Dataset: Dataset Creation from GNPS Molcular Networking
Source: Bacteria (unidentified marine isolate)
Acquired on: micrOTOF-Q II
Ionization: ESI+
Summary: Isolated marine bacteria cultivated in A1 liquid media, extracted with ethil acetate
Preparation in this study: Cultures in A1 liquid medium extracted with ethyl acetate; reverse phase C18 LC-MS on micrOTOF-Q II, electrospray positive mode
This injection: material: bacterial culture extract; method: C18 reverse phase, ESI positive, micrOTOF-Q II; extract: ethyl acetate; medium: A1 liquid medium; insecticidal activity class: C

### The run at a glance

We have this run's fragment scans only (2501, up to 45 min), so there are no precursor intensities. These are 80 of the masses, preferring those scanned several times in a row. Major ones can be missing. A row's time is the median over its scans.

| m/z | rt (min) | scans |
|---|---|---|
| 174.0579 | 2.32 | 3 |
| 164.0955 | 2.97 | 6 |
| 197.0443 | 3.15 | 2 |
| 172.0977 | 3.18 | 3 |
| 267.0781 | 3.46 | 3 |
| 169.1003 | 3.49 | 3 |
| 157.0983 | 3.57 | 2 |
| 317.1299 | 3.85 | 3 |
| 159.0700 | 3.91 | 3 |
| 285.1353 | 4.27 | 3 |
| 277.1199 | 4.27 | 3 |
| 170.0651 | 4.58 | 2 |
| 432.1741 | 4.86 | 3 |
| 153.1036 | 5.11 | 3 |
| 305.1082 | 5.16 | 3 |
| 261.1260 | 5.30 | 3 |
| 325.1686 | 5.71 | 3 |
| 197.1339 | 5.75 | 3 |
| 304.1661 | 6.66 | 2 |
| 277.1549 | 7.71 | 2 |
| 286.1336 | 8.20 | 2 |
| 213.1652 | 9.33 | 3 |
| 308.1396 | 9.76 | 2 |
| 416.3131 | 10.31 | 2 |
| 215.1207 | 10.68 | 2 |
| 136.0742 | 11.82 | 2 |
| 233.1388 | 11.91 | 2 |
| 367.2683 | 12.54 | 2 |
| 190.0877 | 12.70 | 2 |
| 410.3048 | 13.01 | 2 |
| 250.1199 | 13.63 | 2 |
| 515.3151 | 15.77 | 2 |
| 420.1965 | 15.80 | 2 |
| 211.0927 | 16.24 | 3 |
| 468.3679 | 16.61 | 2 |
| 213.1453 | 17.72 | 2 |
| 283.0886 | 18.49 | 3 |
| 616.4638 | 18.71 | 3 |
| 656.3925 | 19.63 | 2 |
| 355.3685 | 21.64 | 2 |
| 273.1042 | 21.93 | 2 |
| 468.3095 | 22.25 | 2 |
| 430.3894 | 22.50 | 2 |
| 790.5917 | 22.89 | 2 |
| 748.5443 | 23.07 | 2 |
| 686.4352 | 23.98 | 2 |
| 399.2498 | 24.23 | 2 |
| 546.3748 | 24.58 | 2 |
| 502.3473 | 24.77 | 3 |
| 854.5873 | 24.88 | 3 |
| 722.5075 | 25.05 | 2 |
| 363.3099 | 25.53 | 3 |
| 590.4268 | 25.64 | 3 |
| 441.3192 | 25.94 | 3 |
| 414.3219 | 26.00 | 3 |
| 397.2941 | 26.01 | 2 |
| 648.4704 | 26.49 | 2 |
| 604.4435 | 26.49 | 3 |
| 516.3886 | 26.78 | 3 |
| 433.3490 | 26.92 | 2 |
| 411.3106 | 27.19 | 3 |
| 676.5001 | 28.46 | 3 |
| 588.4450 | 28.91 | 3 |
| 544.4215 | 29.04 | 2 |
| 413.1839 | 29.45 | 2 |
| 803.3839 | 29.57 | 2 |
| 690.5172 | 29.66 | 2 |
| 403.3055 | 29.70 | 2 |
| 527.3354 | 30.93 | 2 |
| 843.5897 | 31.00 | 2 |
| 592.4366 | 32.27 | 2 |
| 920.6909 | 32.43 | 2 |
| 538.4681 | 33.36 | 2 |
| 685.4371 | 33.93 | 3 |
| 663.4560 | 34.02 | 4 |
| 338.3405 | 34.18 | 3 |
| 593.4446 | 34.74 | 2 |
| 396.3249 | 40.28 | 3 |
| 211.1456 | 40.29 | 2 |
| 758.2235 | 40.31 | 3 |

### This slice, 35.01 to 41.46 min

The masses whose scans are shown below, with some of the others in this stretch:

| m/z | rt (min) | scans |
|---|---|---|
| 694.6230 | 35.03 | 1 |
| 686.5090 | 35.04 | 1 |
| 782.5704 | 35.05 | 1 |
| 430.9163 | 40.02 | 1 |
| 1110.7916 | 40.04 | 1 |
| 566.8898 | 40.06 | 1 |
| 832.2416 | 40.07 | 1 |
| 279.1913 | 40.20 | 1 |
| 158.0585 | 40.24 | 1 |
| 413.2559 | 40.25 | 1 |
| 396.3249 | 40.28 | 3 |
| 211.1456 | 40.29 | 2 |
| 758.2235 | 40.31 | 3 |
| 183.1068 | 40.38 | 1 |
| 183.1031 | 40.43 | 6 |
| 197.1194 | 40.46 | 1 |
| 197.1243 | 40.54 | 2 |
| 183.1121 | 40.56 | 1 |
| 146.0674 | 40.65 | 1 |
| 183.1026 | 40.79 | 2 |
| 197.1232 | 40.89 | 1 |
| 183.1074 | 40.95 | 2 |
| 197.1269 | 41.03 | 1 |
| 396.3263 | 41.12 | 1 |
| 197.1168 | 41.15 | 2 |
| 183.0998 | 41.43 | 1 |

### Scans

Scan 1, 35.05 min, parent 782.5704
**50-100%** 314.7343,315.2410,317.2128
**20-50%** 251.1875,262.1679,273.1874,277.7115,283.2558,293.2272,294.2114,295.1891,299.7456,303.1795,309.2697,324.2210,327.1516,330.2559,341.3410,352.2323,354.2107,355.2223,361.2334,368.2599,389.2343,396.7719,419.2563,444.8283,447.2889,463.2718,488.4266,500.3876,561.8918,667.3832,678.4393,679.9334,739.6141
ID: Best ion formula, uncertain: C44H81NO8P+.
Assigned peaks:
- 488.4266 C28H58NO5+
- 361.2334 C22H33O4+
- 341.3410 C22H45O2+
- 295.1891 C17H27O4+
- 293.2272 C22H29+

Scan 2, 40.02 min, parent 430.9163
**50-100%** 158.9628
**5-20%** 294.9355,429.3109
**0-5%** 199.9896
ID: Reads as salt cluster ion.

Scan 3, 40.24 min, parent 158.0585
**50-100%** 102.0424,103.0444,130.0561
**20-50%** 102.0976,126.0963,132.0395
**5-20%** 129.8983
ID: Best ion formula, uncertain: C8H9NNaO+. This ion alone may not settle the call. Much of the strong signal is not assigned to this ion.

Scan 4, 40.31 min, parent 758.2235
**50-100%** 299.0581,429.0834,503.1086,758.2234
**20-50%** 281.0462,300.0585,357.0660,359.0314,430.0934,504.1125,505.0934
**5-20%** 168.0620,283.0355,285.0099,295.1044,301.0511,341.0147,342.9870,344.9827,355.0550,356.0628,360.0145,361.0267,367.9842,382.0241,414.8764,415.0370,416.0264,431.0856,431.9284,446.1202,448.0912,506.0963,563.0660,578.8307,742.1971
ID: Reads as siloxane background ion.

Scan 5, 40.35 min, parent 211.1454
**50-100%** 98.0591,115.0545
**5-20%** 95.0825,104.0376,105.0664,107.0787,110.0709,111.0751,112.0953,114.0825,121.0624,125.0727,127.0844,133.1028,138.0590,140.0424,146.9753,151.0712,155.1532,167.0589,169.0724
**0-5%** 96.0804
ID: By mass alone: 155.1532 C9H19N2+. Formula candidates: C11H19N2O2+ 0.21.

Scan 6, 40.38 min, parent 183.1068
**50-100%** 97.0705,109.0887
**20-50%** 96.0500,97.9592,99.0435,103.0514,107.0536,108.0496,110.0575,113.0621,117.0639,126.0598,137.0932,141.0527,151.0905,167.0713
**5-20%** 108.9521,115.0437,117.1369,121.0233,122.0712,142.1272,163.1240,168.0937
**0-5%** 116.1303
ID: Mass differences fit C5H8 to 115.0437. By mass alone: 117.0639 C4H9N2O2+.

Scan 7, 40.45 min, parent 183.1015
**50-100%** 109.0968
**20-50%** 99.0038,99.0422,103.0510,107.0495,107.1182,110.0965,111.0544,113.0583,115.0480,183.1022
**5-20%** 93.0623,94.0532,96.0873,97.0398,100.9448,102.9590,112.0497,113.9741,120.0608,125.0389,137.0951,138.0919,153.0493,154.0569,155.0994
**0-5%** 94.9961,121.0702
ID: Best ion formula, uncertain: C10H15O3+. Much of the strong signal is not assigned to this ion.

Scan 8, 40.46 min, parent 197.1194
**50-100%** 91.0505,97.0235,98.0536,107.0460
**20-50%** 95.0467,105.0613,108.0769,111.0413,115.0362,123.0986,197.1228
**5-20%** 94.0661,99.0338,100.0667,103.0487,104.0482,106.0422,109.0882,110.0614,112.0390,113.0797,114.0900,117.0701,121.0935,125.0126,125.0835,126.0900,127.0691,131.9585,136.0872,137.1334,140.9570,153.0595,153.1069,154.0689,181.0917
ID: By mass alone: 137.1334 C10H17+.

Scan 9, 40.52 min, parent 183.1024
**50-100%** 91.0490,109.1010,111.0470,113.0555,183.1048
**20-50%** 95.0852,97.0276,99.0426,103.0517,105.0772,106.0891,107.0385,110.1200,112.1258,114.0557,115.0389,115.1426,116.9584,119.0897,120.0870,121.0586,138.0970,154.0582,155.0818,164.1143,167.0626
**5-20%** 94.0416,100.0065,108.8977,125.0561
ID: Mass differences fit C5H8 to 115.0389, C2H2O3 to 109.1010. By mass alone: 114.0557 C5H8NO2+.

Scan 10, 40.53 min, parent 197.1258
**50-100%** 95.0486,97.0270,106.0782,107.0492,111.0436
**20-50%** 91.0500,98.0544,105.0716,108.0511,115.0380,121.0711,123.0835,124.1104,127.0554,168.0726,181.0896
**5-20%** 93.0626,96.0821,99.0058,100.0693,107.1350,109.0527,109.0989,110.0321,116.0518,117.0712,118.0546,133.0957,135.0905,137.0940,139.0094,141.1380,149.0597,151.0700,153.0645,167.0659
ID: By mass alone: 141.1380 C8H17N2+.

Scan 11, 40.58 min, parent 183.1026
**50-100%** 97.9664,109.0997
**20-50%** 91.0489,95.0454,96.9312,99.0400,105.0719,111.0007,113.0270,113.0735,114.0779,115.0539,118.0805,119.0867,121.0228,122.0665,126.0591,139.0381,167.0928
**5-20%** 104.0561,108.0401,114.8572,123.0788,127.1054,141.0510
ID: Best ion formula, uncertain: C10H15O3+. Much of the strong signal is not assigned to this ion.

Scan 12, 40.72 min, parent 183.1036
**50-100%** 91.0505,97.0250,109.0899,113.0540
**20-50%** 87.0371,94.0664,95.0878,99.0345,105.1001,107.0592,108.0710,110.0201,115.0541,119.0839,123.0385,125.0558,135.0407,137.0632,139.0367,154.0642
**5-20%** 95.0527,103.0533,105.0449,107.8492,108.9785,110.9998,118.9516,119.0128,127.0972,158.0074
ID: Mass differences fit C2H5NO2 to 108.0710.

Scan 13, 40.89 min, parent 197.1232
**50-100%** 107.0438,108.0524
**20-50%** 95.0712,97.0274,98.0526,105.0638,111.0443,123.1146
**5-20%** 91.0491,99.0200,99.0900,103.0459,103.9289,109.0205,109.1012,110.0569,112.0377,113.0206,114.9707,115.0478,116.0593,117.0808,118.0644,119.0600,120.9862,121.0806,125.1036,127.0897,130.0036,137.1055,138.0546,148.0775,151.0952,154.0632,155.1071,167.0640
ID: By mass alone: 105.0638 C3H9N2O2+, 99.0900 C5H11N2+.

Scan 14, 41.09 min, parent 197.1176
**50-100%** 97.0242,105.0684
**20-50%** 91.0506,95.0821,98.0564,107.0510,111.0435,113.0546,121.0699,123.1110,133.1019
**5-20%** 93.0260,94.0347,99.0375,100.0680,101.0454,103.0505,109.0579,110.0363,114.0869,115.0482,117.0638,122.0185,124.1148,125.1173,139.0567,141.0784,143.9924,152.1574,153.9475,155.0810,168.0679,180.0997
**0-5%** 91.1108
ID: Mass differences fit CH2O2 + H2O to 133.1019.

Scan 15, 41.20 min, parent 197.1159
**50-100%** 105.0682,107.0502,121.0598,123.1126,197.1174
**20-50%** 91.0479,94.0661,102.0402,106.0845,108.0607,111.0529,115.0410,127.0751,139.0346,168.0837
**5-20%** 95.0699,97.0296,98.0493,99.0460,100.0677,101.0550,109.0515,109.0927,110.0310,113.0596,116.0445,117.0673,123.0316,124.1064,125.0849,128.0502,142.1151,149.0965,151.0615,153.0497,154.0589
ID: Unknown.

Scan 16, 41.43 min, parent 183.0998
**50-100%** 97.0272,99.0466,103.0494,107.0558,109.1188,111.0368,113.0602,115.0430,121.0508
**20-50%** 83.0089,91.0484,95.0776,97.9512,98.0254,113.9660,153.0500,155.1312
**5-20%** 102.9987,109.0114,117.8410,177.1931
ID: Best ion formula, uncertain: C10H15O3+. A better scan would help confirm this. Much of the strong signal is not assigned to this ion.

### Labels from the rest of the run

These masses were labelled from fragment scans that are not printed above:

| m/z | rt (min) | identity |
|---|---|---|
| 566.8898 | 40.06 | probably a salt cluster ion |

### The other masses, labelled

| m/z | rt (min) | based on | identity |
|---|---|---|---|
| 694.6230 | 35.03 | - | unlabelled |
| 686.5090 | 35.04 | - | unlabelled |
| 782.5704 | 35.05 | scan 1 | tentatively C44H81NO8P+ |
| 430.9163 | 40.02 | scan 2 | probably a salt cluster ion |
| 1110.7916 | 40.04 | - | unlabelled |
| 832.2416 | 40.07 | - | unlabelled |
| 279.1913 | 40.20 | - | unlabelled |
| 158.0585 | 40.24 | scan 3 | tentatively C8H9NNaO+ (the spectrum may be mixed) |
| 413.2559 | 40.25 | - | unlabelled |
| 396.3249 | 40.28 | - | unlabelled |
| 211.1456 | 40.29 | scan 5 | unlabelled |
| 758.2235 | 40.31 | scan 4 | probably a siloxane background ion |
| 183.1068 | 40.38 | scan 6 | unlabelled |
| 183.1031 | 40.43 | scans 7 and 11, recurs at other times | tentatively C10H15O3+ (the spectrum may be mixed) (perhaps background, or a peak's tail) |
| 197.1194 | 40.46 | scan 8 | unlabelled |
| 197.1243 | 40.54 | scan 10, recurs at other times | unlabelled (perhaps background, or a peak's tail) |
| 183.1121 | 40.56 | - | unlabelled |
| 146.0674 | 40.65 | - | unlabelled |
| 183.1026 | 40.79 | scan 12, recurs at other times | unlabelled (perhaps background, or a peak's tail) |
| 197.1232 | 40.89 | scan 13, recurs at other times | unlabelled (perhaps background, or a peak's tail) |
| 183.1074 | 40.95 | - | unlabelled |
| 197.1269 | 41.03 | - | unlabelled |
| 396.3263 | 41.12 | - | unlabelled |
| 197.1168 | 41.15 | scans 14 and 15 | unlabelled |
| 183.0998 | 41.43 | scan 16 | tentatively C10H15O3+ (the spectrum may be mixed) |